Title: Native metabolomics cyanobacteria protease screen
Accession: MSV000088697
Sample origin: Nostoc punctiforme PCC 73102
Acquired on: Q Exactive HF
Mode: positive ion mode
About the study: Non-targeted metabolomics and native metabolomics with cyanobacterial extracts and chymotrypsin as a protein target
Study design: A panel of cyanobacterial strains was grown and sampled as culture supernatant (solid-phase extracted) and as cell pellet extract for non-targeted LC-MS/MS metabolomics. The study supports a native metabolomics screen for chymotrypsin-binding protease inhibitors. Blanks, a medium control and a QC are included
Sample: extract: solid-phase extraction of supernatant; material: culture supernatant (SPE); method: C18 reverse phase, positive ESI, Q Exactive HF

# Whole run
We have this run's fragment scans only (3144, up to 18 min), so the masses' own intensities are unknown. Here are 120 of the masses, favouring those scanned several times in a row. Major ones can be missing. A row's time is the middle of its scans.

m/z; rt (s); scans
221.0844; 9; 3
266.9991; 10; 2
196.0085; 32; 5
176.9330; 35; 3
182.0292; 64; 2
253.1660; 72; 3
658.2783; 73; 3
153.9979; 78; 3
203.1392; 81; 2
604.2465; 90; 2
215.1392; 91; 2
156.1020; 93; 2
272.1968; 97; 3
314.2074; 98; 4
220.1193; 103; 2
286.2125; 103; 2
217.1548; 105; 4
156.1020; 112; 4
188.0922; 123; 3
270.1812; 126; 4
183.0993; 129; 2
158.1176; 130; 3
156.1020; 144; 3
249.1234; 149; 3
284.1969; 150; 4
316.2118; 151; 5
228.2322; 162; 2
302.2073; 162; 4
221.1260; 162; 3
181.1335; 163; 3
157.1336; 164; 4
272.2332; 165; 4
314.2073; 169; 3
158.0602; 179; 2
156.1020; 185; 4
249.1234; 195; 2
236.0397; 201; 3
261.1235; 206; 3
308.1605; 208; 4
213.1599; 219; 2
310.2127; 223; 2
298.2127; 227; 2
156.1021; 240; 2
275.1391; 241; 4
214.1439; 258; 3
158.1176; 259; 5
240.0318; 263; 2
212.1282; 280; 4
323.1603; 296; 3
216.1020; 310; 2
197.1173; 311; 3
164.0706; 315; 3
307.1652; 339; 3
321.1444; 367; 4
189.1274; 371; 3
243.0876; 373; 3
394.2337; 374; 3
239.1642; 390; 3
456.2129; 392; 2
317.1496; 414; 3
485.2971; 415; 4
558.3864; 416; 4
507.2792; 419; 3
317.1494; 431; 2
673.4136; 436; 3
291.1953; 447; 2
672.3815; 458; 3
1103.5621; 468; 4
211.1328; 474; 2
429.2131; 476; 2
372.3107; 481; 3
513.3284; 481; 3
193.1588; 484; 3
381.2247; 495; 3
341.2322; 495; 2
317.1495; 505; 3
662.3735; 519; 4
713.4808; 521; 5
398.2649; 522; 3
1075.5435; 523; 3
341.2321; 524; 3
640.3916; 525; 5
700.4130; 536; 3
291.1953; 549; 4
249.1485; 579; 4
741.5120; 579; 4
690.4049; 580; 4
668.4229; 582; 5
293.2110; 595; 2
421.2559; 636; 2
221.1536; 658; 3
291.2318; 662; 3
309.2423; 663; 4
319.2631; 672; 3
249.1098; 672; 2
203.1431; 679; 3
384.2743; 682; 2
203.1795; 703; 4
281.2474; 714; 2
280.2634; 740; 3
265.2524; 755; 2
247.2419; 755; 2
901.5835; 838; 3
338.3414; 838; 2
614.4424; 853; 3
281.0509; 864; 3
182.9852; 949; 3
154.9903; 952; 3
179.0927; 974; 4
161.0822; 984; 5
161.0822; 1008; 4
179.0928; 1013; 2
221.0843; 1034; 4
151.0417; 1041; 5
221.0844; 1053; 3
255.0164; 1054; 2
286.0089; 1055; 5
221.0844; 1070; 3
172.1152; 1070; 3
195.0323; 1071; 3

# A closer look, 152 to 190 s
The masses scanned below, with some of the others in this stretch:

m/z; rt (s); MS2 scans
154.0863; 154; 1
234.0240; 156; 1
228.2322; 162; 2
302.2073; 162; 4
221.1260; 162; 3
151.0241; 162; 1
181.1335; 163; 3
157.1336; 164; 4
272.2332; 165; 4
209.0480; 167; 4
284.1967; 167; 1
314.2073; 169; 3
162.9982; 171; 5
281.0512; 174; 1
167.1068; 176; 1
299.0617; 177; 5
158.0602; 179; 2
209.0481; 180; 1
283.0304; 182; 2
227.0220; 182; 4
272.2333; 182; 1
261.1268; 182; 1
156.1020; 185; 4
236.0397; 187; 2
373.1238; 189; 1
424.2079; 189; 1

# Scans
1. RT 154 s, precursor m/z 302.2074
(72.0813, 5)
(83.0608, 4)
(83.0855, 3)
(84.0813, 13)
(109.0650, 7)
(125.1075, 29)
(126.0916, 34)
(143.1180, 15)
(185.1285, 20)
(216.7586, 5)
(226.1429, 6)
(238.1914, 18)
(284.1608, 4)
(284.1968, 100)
Likely formula C14H27N3O4 ([M+H]+, ion C14H28N3O4+).
Fragment ions: 72.0813 = C4H10N+; 83.0608 = C4H7N2+; 84.0813 = C5H10N+; 109.0650 = C7H9O+; 125.1075 = C7H13N2+; 126.0916 = C7H12NO+; 143.1180 = C7H15N2O+; 185.1285 = C9H17N2O2+; 238.1914 = C13H24N3O+ (loss of CH2O2 + H2O); 284.1968 = C14H26N3O3+ (loss of H2O)

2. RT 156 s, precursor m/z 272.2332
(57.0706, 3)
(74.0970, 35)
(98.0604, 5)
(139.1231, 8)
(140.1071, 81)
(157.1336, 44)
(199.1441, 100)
Tentative formulas, best first: C14H30N3O2+, score 0.83. If right, neutral C14H29N3O2, [M+H]+. Under C14H30N3O2+: fragment formulas: 199.1441 C10H19N2O2+, 157.1336 C8H17N2O+, 140.1071 C8H14NO+, 139.1231 C8H15N2+, 98.0604 C5H8NO+, 74.0970 C4H12N+.

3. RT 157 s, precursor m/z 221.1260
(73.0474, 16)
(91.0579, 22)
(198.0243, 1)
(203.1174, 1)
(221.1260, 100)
Composition C10H18N2NaO2+; not identified further. This ion alone may not settle the call.

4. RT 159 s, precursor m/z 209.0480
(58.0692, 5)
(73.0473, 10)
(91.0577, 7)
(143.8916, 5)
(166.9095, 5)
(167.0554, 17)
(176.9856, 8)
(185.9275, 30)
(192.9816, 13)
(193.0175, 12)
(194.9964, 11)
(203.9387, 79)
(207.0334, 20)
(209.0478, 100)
Likely inorganic or metal-containing ion. This scan alone may not settle the call.

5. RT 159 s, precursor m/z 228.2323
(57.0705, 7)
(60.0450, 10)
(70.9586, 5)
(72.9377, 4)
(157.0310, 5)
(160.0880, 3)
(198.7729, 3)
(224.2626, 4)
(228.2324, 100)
Likely formula C14H29NO ([M+H]+, ion C14H30NO+).

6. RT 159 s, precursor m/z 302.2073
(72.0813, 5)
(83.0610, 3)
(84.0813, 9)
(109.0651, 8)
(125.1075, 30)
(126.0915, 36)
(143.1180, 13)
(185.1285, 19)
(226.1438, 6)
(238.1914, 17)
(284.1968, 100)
Likely formula C14H27N3O4 ([M+H]+, ion C14H28N3O4+).
Fragment ions: 72.0813 = C4H10N+; 84.0813 = C5H10N+; 109.0651 = C7H9O+; 125.1075 = C7H13N2+; 126.0915 = C7H12NO+; 143.1180 = C7H15N2O+; 185.1285 = C9H17N2O2+; 226.1438 = C12H20NO3+ (loss of C2H8N2O); 238.1914 = C13H24N3O+ (loss of CH2O2 + H2O); 284.1968 = C14H26N3O3+ (loss of H2O)

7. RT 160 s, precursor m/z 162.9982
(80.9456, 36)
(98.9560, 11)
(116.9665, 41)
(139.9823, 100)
Likely inorganic or metal-containing ion.

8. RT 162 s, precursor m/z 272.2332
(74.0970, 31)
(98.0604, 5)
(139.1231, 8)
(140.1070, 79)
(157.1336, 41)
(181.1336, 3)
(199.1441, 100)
Tentative formulas, best first: C14H30N3O2+, score 0.83. If right, neutral C14H29N3O2, [M+H]+. Under C14H30N3O2+: assigned ions: 199.1441 C10H19N2O2+, 157.1336 C8H17N2O+, 140.1070 C8H14NO+, 139.1231 C8H15N2+, 98.0604 C5H8NO+, 74.0970 C4H12N+.

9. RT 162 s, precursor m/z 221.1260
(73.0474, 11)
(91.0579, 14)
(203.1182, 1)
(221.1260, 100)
Composition C10H18N2NaO2+; not identified further. This ion alone may not settle the call.

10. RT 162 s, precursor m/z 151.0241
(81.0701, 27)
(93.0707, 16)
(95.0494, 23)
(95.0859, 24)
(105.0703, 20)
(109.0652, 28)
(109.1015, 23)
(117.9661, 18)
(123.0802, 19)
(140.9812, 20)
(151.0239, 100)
Tentative composition C4H7O6+. May be an in-source fragment. Much of the strong signal is not assigned to this ion.

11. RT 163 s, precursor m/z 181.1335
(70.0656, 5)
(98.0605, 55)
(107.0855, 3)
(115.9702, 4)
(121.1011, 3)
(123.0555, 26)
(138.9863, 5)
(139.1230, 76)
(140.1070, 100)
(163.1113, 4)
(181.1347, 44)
Composition C10H17N2O+; not identified further.
Fragment ions: 70.0656 = C4H8N+; 98.0605 = C5H8NO+ (loss of C5H9N); 123.0555 = C6H7N2O+ (loss of C4H10); 139.1230 = C8H15N2+ (loss of C2H2O); 140.1070 = C8H14NO+ (loss of C2H3N); 181.1347 = C10H17N2O+ (precursor)

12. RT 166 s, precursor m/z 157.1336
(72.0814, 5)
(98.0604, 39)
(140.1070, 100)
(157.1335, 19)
Composition C8H17N2O+; not identified further. May be an in-source fragment.
Fragment ions: 72.0814 = C4H10N+ (loss of C4H7NO); 98.0604 = C5H8NO+ (loss of C3H9N); 140.1070 = C8H14NO+ (loss of NH3); 157.1335 = C8H17N2O+ (precursor)

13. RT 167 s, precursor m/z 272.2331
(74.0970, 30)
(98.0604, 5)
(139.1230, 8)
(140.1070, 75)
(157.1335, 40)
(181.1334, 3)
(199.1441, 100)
Tentative formulas, best first: C14H30N3O2+, score 0.83. If right, neutral C14H29N3O2, [M+H]+. Under C14H30N3O2+: assigned ions: 199.1441 C10H19N2O2+, 157.1335 C8H17N2O+, 140.1070 C8H14NO+, 139.1230 C8H15N2+, 98.0604 C5H8NO+, 74.0970 C4H12N+.

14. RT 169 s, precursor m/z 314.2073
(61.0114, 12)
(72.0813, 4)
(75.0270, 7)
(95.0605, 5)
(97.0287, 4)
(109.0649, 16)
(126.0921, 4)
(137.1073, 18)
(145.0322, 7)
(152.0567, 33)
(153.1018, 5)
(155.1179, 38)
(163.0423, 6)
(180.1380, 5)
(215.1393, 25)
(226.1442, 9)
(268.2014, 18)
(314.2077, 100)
Likely formula C15H27N3O4 ([M+H]+, ion C15H28N3O4+). This scan alone may not settle the call.
Fragment ions: 72.0813 = C4H10N+; 95.0605 = C5H7N2+; 97.0287 = C5H5O2+; 109.0649 = C7H9O+; 126.0921 = C7H12NO+; 137.1073 = C8H13N2+; 153.1018 = C8H13N2O+; 155.1179 = C8H15N2O+; 180.1380 = C11H18NO+; 215.1393 = C10H19N2O3+ (loss of C5H9NO); 226.1442 = C12H20NO3+ (loss of C3H8N2O); 314.2077 = C15H28N3O4+ (precursor)

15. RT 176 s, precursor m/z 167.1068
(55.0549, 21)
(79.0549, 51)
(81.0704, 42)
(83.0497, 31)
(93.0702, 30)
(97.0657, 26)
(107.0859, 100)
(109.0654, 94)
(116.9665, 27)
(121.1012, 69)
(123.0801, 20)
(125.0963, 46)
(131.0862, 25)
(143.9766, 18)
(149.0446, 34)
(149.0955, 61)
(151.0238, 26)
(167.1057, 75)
Composition C10H15O2+; not identified further.
Fragment ions: 55.0549 = C4H7+; 79.0549 = C6H7+ (loss of C4H8O2); 81.0704 = C6H9+ (loss of C4H6O2); 83.0497 = C5H7O+ (loss of C5H8O); 93.0702 = C7H9+ (loss of C3H6O2); 97.0657 = C6H9O+ (loss of C4H6O); 107.0859 = C8H11+ (loss of C2H4O2); 109.0654 = C7H9O+ (loss of C3H6O); 121.1012 = C9H13+ (loss of CH2O2); 123.0801 = C8H11O+ (loss of C2H4O); 125.0963 = C8H13O+ (loss of C2H2O); 131.0862 = C10H11+ (loss of 2 H2O); 149.0955 = C10H13O+ (loss of H2O); 167.1057 = C10H15O2+ (precursor)

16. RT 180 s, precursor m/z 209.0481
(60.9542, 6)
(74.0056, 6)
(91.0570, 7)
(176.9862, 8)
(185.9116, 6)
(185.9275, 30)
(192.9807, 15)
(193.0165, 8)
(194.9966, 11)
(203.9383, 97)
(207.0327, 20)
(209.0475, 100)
Likely inorganic or metal-containing ion. This scan alone may not settle the call.

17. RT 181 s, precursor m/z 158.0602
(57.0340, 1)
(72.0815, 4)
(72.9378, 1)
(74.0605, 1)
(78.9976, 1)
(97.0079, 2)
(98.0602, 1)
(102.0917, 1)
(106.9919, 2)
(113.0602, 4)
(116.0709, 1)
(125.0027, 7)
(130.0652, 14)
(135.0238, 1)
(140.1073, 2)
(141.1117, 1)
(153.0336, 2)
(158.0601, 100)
Tentative composition C10H8NO+. This spectrum alone may not be enough to confirm it.

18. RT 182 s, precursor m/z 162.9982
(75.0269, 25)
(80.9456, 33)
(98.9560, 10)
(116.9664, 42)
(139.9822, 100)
Likely inorganic or metal-containing ion.

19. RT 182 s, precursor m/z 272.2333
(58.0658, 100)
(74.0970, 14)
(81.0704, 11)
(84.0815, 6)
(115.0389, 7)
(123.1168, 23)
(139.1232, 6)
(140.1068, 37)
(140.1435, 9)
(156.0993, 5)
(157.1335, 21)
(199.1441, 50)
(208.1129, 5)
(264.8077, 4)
Fragments with one fitting formula: 157.1335 C8H17N2O+, 140.1435 C9H18N+, 139.1232 C8H15N2+, 123.1168 C9H15+, 81.0704 C6H9+, 74.0970 C4H12N+.

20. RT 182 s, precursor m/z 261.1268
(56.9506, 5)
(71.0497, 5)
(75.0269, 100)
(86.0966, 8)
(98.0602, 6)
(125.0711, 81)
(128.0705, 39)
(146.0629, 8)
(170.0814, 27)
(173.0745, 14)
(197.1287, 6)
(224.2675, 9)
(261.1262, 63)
Composition C11H21N2O3S+; not identified further. Class: Carboxylic acids and derivatives.
Fragment ions: 71.0497 = C4H7O+; 75.0269 = C3H7S+; 86.0966 = C5H12N+; 98.0602 = C5H8NO+; 125.0711 = C6H9N2O+; 128.0705 = C6H10NO2+; 146.0629 = C6H12NOS+; 170.0814 = C8H12NO3+ (loss of C3H9NS); 173.0745 = C7H13N2OS+ (loss of C4H8O2); 197.1287 = C10H17N2O2+ (loss of CH4OS); 261.1262 = C11H21N2O3S+ (precursor)

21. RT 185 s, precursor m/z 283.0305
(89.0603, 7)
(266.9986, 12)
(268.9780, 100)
Likely inorganic or metal-containing ion.

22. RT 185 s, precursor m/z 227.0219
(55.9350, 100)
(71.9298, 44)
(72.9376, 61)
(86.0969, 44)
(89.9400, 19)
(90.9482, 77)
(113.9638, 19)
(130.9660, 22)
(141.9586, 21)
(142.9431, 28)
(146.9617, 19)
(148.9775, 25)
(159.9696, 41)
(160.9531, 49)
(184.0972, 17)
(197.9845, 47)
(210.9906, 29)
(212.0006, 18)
Likely inorganic or metal-containing ion.

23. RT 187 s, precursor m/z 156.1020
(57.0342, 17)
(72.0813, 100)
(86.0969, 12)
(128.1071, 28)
Composition C8H14NO2+; not identified further.
Ranked candidates for C8H15NO3 [M+H-H2O]+: 3-methyl-2-(propanoylamino)butanoic acid, CCC(=O)NC(C(=O)O)C(C)C (18%); none of these (82%)
Fragment ions: 57.0342 = C3H5O+ (loss of C5H9NO); 72.0813 = C4H10N+ (loss of C4H4O2); 86.0969 = C5H12N+ (loss of C3H2O2); 128.1071 = C7H14NO+ (loss of CO)

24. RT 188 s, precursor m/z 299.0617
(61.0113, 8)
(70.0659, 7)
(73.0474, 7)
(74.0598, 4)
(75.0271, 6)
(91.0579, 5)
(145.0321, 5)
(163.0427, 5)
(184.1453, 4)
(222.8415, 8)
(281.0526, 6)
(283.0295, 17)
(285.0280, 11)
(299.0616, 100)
Precursor loses H2O to 281.0526. Fragments with one fitting formula: 74.0598 C3H8NO+.

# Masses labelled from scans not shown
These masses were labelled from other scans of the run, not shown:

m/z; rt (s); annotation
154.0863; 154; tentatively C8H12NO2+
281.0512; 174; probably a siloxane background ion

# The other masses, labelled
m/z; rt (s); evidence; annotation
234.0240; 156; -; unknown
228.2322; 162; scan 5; probably C14H29NO [M+H]+
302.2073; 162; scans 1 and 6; probably C14H27N3O4 [M+H]+
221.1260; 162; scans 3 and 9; probably C10H18N2NaO2+
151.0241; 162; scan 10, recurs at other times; tentatively C4H7O6+ (the spectrum may be mixed) (perhaps background, or a peak's tail)
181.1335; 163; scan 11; C10H17N2O+
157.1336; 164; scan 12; C8H17N2O+
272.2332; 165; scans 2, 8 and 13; unknown
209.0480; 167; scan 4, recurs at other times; probably an inorganic or metal-containing ion (perhaps background, or a peak's tail)
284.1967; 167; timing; probably [M+H-H2O]+ of the molecule that gives 302.2073 (C14H27N3O4)
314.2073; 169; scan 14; probably C15H27N3O4 [M+H]+
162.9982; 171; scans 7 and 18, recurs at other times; probably an inorganic or metal-containing ion (perhaps background, or a peak's tail)
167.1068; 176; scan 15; C10H15O2+
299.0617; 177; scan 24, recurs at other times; unknown (perhaps background, or a peak's tail)
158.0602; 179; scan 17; tentatively C10H8NO+
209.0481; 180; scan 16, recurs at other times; probably an inorganic or metal-containing ion (perhaps background, or a peak's tail)
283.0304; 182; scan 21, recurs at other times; probably an inorganic or metal-containing ion (perhaps background, or a peak's tail)
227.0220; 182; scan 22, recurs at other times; probably an inorganic or metal-containing ion (perhaps background, or a peak's tail)
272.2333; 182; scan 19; unknown
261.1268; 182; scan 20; C11H21N2O3S+
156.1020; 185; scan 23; C8H14NO2+
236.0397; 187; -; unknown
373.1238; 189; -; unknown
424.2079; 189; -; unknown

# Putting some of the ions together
- At 162 s, 2 masses probably come from one molecule, C14H27N3O4: 302.2073 [M+H]+ and 284.1967 [M+H-H2O]+.